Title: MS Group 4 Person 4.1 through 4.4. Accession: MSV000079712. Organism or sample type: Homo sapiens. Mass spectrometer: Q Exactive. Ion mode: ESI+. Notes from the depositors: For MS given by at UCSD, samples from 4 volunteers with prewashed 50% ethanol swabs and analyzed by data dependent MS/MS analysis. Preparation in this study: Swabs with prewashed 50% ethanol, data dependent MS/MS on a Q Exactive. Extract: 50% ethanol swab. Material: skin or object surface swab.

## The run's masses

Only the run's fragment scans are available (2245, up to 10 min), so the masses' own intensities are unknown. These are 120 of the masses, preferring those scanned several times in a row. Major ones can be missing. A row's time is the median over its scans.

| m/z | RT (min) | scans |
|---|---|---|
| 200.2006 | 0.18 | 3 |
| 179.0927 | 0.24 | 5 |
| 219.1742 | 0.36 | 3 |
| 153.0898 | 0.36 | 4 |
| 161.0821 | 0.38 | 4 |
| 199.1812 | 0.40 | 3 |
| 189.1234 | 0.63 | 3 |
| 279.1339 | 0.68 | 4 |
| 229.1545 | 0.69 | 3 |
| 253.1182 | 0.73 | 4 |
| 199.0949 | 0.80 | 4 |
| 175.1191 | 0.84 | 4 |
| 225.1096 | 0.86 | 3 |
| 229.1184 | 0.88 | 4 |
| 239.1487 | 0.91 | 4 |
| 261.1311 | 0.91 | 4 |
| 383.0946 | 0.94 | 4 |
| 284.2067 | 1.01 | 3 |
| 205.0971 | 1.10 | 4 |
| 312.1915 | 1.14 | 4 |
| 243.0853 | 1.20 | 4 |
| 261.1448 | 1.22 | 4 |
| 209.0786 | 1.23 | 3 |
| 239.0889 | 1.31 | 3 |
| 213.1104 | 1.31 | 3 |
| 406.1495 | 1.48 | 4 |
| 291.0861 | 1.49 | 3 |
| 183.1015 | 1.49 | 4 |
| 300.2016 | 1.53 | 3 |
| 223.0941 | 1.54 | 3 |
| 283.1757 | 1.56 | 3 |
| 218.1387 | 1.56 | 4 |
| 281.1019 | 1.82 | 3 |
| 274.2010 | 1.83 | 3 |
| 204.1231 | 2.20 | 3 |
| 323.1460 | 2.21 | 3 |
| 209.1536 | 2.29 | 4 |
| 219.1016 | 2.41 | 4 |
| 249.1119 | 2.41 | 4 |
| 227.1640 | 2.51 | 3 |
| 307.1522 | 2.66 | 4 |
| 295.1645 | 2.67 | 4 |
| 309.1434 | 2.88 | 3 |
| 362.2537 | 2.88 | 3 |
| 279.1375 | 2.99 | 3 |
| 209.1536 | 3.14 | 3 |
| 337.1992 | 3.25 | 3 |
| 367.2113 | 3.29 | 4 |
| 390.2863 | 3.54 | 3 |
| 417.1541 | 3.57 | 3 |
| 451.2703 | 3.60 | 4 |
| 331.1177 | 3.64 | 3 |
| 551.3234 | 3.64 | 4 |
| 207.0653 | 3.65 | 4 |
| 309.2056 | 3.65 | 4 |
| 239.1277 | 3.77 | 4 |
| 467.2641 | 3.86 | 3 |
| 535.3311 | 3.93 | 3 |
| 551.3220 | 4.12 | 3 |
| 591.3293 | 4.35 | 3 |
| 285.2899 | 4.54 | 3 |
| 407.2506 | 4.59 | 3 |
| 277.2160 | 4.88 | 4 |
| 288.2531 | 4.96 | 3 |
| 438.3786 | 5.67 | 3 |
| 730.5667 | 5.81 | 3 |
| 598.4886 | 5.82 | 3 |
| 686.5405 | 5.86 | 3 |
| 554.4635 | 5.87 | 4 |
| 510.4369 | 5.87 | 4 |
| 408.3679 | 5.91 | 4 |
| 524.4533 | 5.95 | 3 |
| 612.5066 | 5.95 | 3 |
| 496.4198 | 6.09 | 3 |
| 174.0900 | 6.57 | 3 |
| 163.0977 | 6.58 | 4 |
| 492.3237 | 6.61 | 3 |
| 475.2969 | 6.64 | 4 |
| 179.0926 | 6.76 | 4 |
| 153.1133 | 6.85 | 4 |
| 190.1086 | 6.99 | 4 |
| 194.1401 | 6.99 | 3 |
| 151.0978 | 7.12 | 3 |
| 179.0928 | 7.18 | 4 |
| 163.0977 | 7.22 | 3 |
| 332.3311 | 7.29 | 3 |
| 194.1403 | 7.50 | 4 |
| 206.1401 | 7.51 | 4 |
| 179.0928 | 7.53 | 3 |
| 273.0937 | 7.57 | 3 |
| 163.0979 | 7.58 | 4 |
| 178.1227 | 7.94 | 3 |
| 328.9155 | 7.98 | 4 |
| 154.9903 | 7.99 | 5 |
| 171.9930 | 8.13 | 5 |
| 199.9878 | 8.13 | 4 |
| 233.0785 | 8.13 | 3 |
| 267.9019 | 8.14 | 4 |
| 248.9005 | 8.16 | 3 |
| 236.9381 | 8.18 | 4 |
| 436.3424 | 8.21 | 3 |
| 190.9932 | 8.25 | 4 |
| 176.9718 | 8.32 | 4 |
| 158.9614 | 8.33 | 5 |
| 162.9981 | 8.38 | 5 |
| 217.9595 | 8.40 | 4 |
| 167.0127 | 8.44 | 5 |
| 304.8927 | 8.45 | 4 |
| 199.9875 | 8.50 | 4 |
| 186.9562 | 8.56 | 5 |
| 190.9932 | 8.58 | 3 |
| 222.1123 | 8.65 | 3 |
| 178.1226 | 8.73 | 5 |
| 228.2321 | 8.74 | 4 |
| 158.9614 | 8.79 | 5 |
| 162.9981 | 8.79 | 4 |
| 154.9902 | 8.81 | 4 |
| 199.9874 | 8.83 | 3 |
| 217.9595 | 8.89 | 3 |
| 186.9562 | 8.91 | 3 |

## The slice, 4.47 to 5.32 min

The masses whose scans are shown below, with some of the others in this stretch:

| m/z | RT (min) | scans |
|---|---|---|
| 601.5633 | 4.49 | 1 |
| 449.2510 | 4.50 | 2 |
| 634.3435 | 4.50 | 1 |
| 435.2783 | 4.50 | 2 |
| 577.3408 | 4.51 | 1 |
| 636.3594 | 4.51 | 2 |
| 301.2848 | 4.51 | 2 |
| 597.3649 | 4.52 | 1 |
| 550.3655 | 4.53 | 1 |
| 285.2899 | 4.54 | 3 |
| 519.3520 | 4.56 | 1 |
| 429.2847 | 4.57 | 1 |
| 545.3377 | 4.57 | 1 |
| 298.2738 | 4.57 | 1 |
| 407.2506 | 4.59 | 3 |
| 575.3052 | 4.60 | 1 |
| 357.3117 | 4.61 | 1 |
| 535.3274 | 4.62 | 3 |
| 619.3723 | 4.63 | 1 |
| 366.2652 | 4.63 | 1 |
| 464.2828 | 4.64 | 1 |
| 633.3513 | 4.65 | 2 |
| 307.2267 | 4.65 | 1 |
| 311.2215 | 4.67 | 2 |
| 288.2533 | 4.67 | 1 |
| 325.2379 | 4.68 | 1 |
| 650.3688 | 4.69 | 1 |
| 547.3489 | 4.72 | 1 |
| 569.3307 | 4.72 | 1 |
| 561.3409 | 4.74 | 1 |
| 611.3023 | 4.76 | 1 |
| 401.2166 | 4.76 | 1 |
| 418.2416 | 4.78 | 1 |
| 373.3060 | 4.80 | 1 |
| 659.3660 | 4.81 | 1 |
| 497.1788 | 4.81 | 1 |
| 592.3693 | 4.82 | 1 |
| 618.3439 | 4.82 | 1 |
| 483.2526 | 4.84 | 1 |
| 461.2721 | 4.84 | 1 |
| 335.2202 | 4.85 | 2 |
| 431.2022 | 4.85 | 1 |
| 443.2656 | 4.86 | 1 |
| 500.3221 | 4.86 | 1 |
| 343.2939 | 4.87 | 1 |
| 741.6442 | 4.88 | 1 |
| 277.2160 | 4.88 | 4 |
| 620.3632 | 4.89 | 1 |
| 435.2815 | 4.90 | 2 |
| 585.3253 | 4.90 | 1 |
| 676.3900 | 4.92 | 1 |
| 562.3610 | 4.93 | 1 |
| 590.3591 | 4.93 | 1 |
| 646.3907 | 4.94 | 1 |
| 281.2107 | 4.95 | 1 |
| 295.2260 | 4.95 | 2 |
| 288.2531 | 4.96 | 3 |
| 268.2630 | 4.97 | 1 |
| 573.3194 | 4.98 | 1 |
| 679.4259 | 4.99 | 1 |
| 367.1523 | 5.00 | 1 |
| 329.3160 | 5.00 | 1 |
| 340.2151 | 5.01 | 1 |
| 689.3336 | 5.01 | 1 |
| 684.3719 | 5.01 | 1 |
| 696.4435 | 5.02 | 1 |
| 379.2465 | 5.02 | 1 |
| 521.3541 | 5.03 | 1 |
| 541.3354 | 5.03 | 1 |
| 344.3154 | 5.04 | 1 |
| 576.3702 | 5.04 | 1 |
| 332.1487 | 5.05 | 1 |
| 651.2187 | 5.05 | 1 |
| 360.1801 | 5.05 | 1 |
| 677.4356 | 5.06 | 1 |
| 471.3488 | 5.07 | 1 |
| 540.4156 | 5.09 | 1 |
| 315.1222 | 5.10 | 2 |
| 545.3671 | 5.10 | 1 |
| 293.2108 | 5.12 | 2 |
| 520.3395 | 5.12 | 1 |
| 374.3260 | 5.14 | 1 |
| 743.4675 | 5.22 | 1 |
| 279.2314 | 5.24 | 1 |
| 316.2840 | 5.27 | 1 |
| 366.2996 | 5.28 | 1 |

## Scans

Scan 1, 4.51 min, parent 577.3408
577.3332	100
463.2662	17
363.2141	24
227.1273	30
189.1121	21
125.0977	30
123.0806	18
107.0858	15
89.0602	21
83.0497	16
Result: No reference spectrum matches. No confident formula. Low-mass fragments fit 123.0806 C8H11O+, 107.0858 C8H11+, 89.0602 C4H9O2+, 83.0497 C5H7O+. Often a marker: 89.0602 (polyethylene glycol unit); isomers are possible.

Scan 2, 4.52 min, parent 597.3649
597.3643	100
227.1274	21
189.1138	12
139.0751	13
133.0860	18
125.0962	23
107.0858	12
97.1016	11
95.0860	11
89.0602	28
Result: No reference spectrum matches. No confident formula. Low-mass fragments fit 133.0860 C6H13O3+, 125.0962 C8H13O+, 107.0858 C8H11+, 97.1016 C7H13+, 95.0860 C7H11+, 89.0602 C4H9O2+. Often a marker: 133.0860 (polyethylene glycol unit), 89.0602 (polyethylene glycol unit); isomers are possible.

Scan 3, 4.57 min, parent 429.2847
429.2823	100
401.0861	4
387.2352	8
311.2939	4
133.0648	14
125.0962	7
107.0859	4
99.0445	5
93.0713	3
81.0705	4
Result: Tentative composition C23H41O7+. May be an in-source fragment. Estimated probability 0.69.
Annotated peaks: m/z 429.2823 C23H41O7+ (precursor) | m/z 311.2939 C20H39O2+ | m/z 133.0648 C9H9O+ | m/z 125.0962 C8H13O+ | m/z 107.0859 C8H11+ | m/z 99.0445 C5H7O2+ | m/z 81.0705 C6H9+

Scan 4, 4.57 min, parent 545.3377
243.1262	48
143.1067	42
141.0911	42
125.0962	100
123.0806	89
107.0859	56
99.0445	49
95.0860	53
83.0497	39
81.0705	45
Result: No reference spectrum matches. No confident formula. Low-mass fragments fit 143.1067 C8H15O2+, 141.0911 C8H13O2+, 125.0962 C8H13O+, 123.0806 C8H11O+, 107.0859 C8H11+, 99.0445 C5H7O2+, 95.0860 C7H11+, 83.0497 C5H7O+, 81.0705 C6H9+.

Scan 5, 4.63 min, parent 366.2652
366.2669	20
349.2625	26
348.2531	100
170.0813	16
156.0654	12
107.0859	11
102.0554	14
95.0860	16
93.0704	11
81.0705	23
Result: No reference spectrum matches. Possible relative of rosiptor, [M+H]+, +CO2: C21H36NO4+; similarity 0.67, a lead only. Formula candidates: C21H36NO4+, score 0.85. If right, neutral C21H35NO4, [M+H]+. Assuming C21H36NO4+: peaks explained: 348.2531 C21H34NO3+, 170.0813 C8H12NO3+, 156.0654 C7H10NO3+, 107.0859 C8H11+, 102.0554 C4H8NO2+, 95.0860 C7H11+, 93.0704 C7H9+, 81.0705 C6H9+.

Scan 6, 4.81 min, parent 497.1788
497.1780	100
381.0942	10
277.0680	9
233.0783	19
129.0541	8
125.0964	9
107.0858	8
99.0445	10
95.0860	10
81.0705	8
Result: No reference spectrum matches. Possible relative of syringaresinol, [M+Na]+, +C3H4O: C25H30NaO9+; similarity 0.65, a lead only. No confident formula. Low-mass fragments fit 125.0964 C8H13O+, 107.0858 C8H11+, 99.0445 C5H7O2+, 95.0860 C7H11+, 81.0705 C6H9+.

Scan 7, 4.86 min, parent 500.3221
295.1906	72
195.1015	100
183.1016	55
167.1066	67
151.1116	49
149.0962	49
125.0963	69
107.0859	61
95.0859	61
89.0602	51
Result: Ion formula C26H46NO8+; adduct and structure open. A better scan would help confirm this. Estimated probability 0.94.
Annotated peaks: m/z 295.1906 C17H27O4+ | m/z 195.1015 C11H15O3+ | m/z 183.1016 C10H15O3+ | m/z 167.1066 C10H15O2+ | m/z 151.1116 C10H15O+ | m/z 149.0962 C10H13O+ | m/z 125.0963 C8H13O+ | m/z 107.0859 C8H11+ | m/z 95.0859 C7H11+ | m/z 89.0602 C4H9O2+

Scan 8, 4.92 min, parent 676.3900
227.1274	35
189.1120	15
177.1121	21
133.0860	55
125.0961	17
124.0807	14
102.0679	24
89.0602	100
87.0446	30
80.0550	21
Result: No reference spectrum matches. Formula candidates: C33H58NO13+, score 0.47. Low-mass fragments fit 133.0860 C6H13O3+, 125.0961 C8H13O+, 89.0602 C4H9O2+, 87.0446 C4H7O2+. Often a marker: 133.0860 (polyethylene glycol unit), 89.0602 (polyethylene glycol unit); isomers are possible.

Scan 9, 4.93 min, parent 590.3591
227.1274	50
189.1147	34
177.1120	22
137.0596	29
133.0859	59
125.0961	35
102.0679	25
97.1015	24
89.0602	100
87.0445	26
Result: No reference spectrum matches. No confident formula. Low-mass fragments fit 133.0859 C6H13O3+, 125.0961 C8H13O+, 97.1015 C7H13+, 89.0602 C4H9O2+, 87.0445 C4H7O2+. Often a marker: 133.0859 (polyethylene glycol unit), 89.0602 (polyethylene glycol unit); isomers are possible.

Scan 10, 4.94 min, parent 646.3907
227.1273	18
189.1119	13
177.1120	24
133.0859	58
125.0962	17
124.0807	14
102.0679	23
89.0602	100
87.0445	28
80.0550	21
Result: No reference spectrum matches. Formula candidates: C34H57NNaO9+, score 0.10. Low-mass fragments fit 133.0859 C6H13O3+, 125.0962 C8H13O+, 89.0602 C4H9O2+, 87.0445 C4H7O2+. Often a marker: 133.0859 (polyethylene glycol unit), 89.0602 (polyethylene glycol unit); isomers are possible.

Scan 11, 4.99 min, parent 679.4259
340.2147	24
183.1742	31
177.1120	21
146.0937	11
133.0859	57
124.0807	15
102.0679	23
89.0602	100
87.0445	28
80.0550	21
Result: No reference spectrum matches. No confident formula. Low-mass fragments fit 133.0859 C6H13O3+, 89.0602 C4H9O2+, 87.0445 C4H7O2+. Often a marker: 133.0859 (polyethylene glycol unit), 89.0602 (polyethylene glycol unit); isomers are possible.

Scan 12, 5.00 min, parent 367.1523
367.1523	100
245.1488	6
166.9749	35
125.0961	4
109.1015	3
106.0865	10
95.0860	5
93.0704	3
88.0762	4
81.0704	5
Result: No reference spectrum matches. No confident formula. Low-mass fragments fit 125.0961 C8H13O+, 109.1015 C8H13+, 106.0865 C4H12NO2+, 95.0860 C7H11+, 93.0704 C7H9+, 88.0762 C4H10NO+, 81.0704 C6H9+.

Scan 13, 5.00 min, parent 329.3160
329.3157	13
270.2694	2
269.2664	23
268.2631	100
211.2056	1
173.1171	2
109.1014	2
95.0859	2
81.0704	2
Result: [M+H]+ of C19H40N2O2; probably N,N-dimethyl-3-(tetradecanoylamino)propan-1-amine oxide, CCCCCCCCCCCCCC(=O)NCCC[N+](C)(C)[O-] or a near isomer. Estimated probability 0.72. Likely class: Fatty Acyls.
Annotated peaks: m/z 329.3157 C19H41N2O2+ (precursor) | m/z 268.2631 C17H34NO+ (C2H7NO lost)

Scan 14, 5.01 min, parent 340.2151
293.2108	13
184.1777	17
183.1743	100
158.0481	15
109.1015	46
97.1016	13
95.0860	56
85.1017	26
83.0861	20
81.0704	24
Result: Tentative composition C15H34NO5S+. This ion alone may not settle the call. Estimated probability 0.67.
Annotated peaks: m/z 183.1743 C12H23O+ | m/z 109.1015 C8H13+ | m/z 97.1016 C7H13+ | m/z 95.0860 C7H11+ | m/z 85.1017 C6H13+ | m/z 83.0861 C6H11+ | m/z 81.0704 C6H9+

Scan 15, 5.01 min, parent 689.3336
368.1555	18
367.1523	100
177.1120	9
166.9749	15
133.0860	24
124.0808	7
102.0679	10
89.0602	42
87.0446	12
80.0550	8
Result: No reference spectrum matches. No confident formula. Low-mass fragments fit 133.0860 C6H13O3+, 89.0602 C4H9O2+, 87.0446 C4H7O2+. Often a marker: 133.0860 (polyethylene glycol unit), 89.0602 (polyethylene glycol unit); isomers are possible.

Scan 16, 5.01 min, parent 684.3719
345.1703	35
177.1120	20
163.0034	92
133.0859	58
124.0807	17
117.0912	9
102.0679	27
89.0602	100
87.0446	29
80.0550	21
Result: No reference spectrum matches. Formula candidates: C31H59NO13P+, score 0.15. Low-mass fragments fit 133.0859 C6H13O3+, 117.0912 C6H13O2+, 89.0602 C4H9O2+, 87.0446 C4H7O2+. Often a marker: 133.0859 (polyethylene glycol unit), 89.0602 (polyethylene glycol unit); isomers are possible.

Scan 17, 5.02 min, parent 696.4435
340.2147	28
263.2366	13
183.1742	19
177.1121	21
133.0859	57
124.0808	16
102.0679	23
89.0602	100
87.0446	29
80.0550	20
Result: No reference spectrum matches. Formula candidates: C34H67NO11P+, score 0.55; C36H62N3O10+, score 0.15. If right, neutral C34H66NO11P, [M+H]+. Assuming C34H67NO11P+: assigned product ions: 263.2366 C18H31O+, 183.1742 C12H23O+, 177.1121 C8H17O4+, 133.0859 C6H13O3+, 89.0602 C4H9O2+, 87.0446 C4H7O2+.

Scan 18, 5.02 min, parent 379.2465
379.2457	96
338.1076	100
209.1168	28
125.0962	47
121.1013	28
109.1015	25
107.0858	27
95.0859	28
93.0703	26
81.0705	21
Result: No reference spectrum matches. No confident formula. Low-mass fragments fit 125.0962 C8H13O+, 121.1013 C9H13+, 109.1015 C8H13+, 107.0858 C8H11+, 95.0859 C7H11+, 93.0703 C7H9+, 81.0705 C6H9+.

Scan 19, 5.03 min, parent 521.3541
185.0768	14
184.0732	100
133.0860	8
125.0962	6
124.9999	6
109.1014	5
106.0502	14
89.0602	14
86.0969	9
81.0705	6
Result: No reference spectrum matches. No confident formula. Low-mass fragments fit 133.0860 C6H13O3+, 125.0962 C8H13O+, 109.1014 C8H13+, 106.0502 C3H8NO3+, 89.0602 C4H9O2+, 86.0969 C5H12N+, 81.0705 C6H9+.

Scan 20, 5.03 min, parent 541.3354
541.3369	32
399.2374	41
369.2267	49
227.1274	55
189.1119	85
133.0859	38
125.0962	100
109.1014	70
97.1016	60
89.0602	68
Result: Tentative composition C27H50NaO9+. The call may need more than this one scan. Estimated probability 0.63.
Ranked candidates for C27H50O9 [M+Na]+: 0.08 CCCCCCCCC(CC(=O)O)OC(=O)CC(CCCCCCC)OC1OC(C)C(O)C(O)C1O (in silico) | 0.03 CCCCCCCC(CC(=O)OC)OC(=O)CC(CCCCCCC)OC1OC(C)C(O)C(O)C1O (in silico) | 0.89 not listed
Annotated peaks: m/z 541.3369 C27H50NaO9+ (precursor) | m/z 227.1274 C12H19O4+ | m/z 189.1119 C9H17O4+ | m/z 133.0859 C6H13O3+ | m/z 125.0962 C8H13O+ | m/z 109.1014 C8H13+ | m/z 97.1016 C7H13+ | m/z 89.0602 C4H9O2+

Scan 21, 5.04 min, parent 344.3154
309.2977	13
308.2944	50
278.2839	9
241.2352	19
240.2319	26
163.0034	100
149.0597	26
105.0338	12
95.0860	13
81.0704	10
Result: Likely formula C20H41NO3 ([M+H]+, ion C20H42NO3+). Much of the strong signal is not assigned to this ion.

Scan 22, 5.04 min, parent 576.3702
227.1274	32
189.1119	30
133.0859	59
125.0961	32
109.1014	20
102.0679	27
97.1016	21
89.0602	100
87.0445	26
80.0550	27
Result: Tentative composition C29H54NO10+.
Annotated peaks: m/z 227.1274 C12H19O4+ | m/z 189.1119 C9H17O4+ | m/z 133.0859 C6H13O3+ | m/z 125.0961 C8H13O+ | m/z 109.1014 C8H13+ | m/z 97.1016 C7H13+ | m/z 89.0602 C4H9O2+ | m/z 87.0445 C4H7O2+

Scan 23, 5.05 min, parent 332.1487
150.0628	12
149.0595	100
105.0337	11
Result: [M+NH4]+ of C18H18O5: Diethylene glycol dibenzoate, O=C(OCCOCCOC(=O)c1ccccc1)c1ccccc1. Estimated probability 0.97. Likely class: Benzene and substituted derivatives.
Ranked candidates for C18H18O5 [M+NH4]+: 0.97 Diethylene glycol dibenzoate, O=C(OCCOCCOC(=O)c1ccccc1)c1ccccc1 | 0.03 not listed
Annotated peaks: m/z 149.0595 C9H9O2+ (*CCOC(=O)c1ccccc1) | m/z 105.0337 C7H5O+ benzoyl

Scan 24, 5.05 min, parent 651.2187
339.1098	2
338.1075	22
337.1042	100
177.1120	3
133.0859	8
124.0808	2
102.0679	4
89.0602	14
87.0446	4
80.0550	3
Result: Comes out with scan 23, and together they fit one molecule, C18H18O5, as [M+NH4]+ there and [2M+Na]+ here. That would make the ion C36H36NaO10+.
Annotated peaks: m/z 337.1042 C18H18NaO5+

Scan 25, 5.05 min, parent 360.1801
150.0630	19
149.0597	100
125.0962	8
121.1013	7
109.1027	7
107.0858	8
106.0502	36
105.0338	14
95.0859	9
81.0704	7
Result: Tentative composition C20H26NO5+. A better scan would help confirm this. Estimated probability 0.72.
Ranked candidates for C20H25NO5 [M+H]+: 0.12 CCOC(=O)C1=C(C)NC(C)=C(C(=O)OCC)C1c1cccc(OC)c1 | 0.88 not listed
Annotated peaks: m/z 149.0597 C9H9O2+ | m/z 125.0962 C8H13O+ | m/z 121.1013 C9H13+ | m/z 107.0858 C8H11+ | m/z 106.0502 C3H8NO3+ | m/z 105.0338 C7H5O+ | m/z 95.0859 C7H11+ | m/z 81.0704 C6H9+

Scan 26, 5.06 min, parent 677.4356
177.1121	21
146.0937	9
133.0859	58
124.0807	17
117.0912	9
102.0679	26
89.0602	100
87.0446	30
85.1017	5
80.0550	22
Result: Tentative composition C31H65O15+. Estimated probability 0.69.
Annotated peaks: m/z 177.1121 C8H17O4+ | m/z 133.0859 C6H13O3+ | m/z 117.0912 C6H13O2+ | m/z 89.0602 C4H9O2+ | m/z 87.0446 C4H7O2+ | m/z 85.1017 C6H13+

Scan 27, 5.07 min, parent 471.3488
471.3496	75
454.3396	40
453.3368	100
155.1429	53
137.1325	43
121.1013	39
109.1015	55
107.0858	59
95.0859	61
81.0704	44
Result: Likely formula C30H46O4 ([M+H]+, ion C30H47O4+). Estimated probability 0.82.
Ranked candidates for C30H46O4 [M+H]+: 0.11 CC(C)C(=O)CCC(C)C1CCC2(C)C3=C(C(=O)CC12C)C1(C)CCC(O)C(C)(C)C1CC3=O | 0.04 11-Keto-beta-boswellic acid, CC1CCC2(C)CCC3(C)C(=CC(=O)C4C5(C)CCC(O)C(C)(C(=O)O)C5CCC43C)C2C1C | 0.85 not listed
Annotated peaks: m/z 471.3496 C30H47O4+ (precursor) | m/z 453.3368 C30H45O3+ (H2O lost) | m/z 155.1429 C10H19O+ | m/z 137.1325 C10H17+ | m/z 121.1013 C9H13+ | m/z 109.1015 C8H13+ | m/z 107.0858 C8H11+ | m/z 95.0859 C7H11+ | m/z 81.0704 C6H9+

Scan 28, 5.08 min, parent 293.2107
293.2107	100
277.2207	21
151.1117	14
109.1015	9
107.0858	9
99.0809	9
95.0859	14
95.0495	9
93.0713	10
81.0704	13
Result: Ion formula C18H29O3+; adduct and structure open. Estimated probability 1.00. Likely class: Fatty Acyls.
Annotated peaks: m/z 293.2107 C18H29O3+ (precursor) | m/z 151.1117 C10H15O+ | m/z 109.1015 C8H13+ | m/z 107.0858 C8H11+ | m/z 99.0809 C6H11O+ | m/z 95.0859 C7H11+ | m/z 95.0495 C6H7O+ | m/z 81.0704 C6H9+

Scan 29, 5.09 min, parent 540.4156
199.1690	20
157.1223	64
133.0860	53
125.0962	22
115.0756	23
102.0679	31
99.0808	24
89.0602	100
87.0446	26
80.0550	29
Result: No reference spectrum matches. No confident formula. Low-mass fragments fit 157.1223 C9H17O2+, 133.0860 C6H13O3+, 125.0962 C8H13O+, 115.0756 C6H11O2+, 99.0808 C6H11O+, 89.0602 C4H9O2+, 87.0446 C4H7O2+. Often a marker: 133.0860 (polyethylene glycol unit), 89.0602 (polyethylene glycol unit); isomers are possible.

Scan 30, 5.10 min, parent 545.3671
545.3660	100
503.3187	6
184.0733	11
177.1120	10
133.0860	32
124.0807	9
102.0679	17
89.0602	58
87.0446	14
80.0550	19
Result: Tentative composition C27H54NaO9+. Estimated probability 0.59.
Ranked candidates for C27H54O9 [M+Na]+: 0.11 CCCCCCCCCCCC(=O)OCCOCCOCCOCCOCCOCCOCCOC | 0.03 CCCCCCCCCCCCC(=O)OCCOCCOCCOCCOCCOCCOCCO (in silico) | 0.86 not listed
Annotated peaks: m/z 545.3660 C27H54NaO9+ (precursor) | m/z 503.3187 C24H48NaO9+ (C3H6 lost) | m/z 177.1120 C8H17O4+ | m/z 133.0860 C6H13O3+ | m/z 89.0602 C4H9O2+ | m/z 87.0446 C4H7O2+

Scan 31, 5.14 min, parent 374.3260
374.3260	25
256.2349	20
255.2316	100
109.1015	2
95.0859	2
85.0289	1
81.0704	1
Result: [M]+ of C21H44NO4; probably bis(2-hydroxyethyl)-methyl-(2-tetradecanoyloxyethyl)azanium, CCCCCCCCCCCCCC(=O)OCC[N+](C)(CCO)CCO or a near isomer. Estimated probability 0.73.
Annotated peaks: m/z 374.3260 C21H44NO4+ (precursor) | m/z 255.2316 C16H31O2+

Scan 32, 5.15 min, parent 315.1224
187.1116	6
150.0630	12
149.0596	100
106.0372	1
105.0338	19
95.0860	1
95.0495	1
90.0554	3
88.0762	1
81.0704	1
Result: Appears at about the same time as scan 23, and the two masses fit one molecule, C18H18O5, as [M+NH4]+ there and [M+H]+ here. Tentatively Diethylene glycol dibenzoate, O=C(OCCOCCOC(=O)c1ccccc1)c1ccccc1 (C18H18O5, [M+H]+). Estimated probability 0.54.
Ranked candidates for C18H18O5 [M+H]+: 0.54 Diethylene glycol dibenzoate, O=C(OCCOCCOC(=O)c1ccccc1)c1ccccc1 | 0.46 not listed
Annotated peaks: m/z 187.1116 C13H15O+ | m/z 149.0596 C9H9O2+ | m/z 105.0338 C7H5O+

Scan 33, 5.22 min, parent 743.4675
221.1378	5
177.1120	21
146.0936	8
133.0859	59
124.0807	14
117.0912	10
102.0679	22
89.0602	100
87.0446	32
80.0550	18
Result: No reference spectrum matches. No confident formula. Low-mass fragments fit 133.0859 C6H13O3+, 117.0912 C6H13O2+, 89.0602 C4H9O2+, 87.0446 C4H7O2+. Often a marker: 133.0859 (polyethylene glycol unit), 89.0602 (polyethylene glycol unit); isomers are possible.

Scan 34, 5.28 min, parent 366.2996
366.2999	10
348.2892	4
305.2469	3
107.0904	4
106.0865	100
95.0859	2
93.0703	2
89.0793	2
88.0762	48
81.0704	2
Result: Tentatively the lipid FA 18:3 amide of diethanolamine (C22H39NO3, [M+H]+). Estimated probability 0.65.
Annotated peaks: m/z 366.2999 C22H40NO3+ (precursor) | m/z 106.0865 C4H12NO2+ | m/z 88.0762 C4H10NO+

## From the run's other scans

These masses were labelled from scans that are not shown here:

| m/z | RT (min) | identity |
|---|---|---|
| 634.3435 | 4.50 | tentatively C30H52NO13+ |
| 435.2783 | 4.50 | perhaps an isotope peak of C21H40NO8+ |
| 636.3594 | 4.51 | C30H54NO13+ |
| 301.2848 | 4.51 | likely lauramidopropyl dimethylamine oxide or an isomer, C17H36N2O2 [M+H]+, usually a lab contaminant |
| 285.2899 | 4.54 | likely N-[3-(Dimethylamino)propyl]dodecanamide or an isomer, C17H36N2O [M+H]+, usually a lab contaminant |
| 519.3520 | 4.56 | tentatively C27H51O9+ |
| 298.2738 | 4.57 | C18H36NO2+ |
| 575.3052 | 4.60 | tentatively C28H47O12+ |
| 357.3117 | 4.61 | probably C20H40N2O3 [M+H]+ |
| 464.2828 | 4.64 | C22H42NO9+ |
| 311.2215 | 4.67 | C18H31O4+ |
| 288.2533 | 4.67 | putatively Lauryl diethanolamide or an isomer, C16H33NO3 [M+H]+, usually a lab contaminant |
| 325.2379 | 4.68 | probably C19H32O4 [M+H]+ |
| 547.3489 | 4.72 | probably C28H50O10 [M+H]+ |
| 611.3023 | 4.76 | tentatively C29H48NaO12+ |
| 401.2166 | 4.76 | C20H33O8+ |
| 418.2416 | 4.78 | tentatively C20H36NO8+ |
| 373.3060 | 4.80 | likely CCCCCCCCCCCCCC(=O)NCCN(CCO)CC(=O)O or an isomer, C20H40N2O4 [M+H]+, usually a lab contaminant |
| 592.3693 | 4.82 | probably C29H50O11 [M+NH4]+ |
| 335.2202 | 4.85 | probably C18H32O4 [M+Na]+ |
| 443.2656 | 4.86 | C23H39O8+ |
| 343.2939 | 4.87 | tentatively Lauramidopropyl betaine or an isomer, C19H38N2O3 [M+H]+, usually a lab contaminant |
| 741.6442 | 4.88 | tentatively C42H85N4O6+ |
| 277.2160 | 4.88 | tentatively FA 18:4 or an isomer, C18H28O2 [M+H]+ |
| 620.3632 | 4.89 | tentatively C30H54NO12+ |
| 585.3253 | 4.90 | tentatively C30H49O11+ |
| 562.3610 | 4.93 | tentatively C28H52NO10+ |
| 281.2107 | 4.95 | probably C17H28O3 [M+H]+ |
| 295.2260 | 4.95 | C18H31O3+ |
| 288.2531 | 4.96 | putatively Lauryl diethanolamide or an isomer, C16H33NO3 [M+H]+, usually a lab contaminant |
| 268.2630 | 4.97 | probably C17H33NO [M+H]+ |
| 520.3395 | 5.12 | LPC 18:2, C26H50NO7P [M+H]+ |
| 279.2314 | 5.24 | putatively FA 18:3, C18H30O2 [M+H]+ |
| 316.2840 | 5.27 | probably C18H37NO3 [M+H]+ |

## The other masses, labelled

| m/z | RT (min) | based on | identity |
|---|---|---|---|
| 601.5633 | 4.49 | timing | probably [2M+H]+ of the molecule that gives 301.2848 (likely lauramidopropyl dimethylamine oxide or an isomer), usually a lab contaminant |
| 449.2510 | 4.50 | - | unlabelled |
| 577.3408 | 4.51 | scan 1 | unlabelled |
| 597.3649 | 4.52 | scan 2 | unlabelled |
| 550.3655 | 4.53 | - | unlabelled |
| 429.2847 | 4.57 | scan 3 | tentatively C23H41O7+ |
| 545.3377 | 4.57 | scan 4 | unlabelled |
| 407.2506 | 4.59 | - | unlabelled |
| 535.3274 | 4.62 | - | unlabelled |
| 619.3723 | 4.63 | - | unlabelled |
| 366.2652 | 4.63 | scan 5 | unlabelled |
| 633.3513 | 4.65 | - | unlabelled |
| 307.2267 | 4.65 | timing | probably [M+H-H2O]+ of the molecule that gives 325.2379 (C19H32O4) |
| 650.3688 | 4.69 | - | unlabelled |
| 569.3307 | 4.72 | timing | probably [M+Na]+ of the molecule that gives 547.3489 (C28H50O10) |
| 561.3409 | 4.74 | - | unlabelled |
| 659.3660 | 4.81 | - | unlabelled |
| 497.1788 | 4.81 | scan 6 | unlabelled |
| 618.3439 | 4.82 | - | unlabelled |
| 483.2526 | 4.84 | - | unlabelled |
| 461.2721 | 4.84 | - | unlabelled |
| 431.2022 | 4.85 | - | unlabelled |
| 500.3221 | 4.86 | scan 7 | probably C26H46NO8+ |
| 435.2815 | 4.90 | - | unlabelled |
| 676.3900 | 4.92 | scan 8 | unlabelled |
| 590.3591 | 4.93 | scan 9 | unlabelled |
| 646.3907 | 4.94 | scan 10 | unlabelled |
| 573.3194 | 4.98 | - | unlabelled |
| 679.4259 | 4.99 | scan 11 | unlabelled |
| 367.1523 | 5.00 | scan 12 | unlabelled |
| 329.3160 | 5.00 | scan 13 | likely N,N-dimethyl-3-(tetradecanoylamino)propan-1-amine oxide or an isomer, C19H40N2O2 [M+H]+, usually a lab contaminant |
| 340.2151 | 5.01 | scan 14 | tentatively C15H34NO5S+ |
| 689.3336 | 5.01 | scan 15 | unlabelled |
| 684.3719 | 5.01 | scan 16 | unlabelled |
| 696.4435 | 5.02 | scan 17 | unlabelled |
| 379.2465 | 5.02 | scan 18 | unlabelled |
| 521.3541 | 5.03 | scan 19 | unlabelled |
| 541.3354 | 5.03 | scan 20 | tentatively C27H50NaO9+ |
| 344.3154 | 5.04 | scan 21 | probably C20H41NO3 [M+H]+ (the spectrum may be mixed) |
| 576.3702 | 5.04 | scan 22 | tentatively C29H54NO10+ |
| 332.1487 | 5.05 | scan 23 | Diethylene glycol dibenzoate, C18H18O5 [M+NH4]+, usually a lab contaminant |
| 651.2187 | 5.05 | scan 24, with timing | probably [2M+Na]+ of the molecule that gives 332.1487 (Diethylene glycol dibenzoate), usually a lab contaminant |
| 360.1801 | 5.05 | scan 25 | tentatively C20H26NO5+ |
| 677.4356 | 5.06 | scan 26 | tentatively C31H65O15+ |
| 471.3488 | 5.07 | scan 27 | probably C30H46O4 [M+H]+ |
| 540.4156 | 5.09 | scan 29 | unlabelled |
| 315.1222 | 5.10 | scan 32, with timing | probably [M+H]+ of the molecule that gives 332.1487 (Diethylene glycol dibenzoate), usually a lab contaminant |
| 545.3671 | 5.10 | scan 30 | tentatively C27H54NaO9+ |
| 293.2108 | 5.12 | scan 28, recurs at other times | C18H29O3+ (perhaps background, or a peak's tail) |
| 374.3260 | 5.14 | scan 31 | likely bis(2-hydroxyethyl)-methyl-(2-tetradecanoyloxyethyl)azanium or an isomer, C21H44NO4 [M]+, usually a lab contaminant |
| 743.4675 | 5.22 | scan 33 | unlabelled |
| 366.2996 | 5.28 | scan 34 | tentatively FA 18:3 amide of diethanolamine, C22H39NO3 [M+H]+ |

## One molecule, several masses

- At 4.51 min, 2 masses probably come from one molecule, likely lauramidopropyl dimethylamine oxide or an isomer (C17H36N2O2), usually a lab contaminant: 301.2848 [M+H]+ and 601.5633 [2M+H]+.
- At 4.68 min, 2 masses probably come from one molecule, C19H32O4: 325.2379 [M+H]+ and 307.2267 [M+H-H2O]+.
- At 4.72 min, 2 masses probably come from one molecule, C28H50O10: 547.3489 [M+H]+ and 569.3307 [M+Na]+.
- At 5.05 min, 3 masses probably come from one molecule, Diethylene glycol dibenzoate (C18H18O5), usually a lab contaminant: 332.1487 [M+NH4]+, 315.1222 [M+H]+ and 651.2187 [2M+Na]+.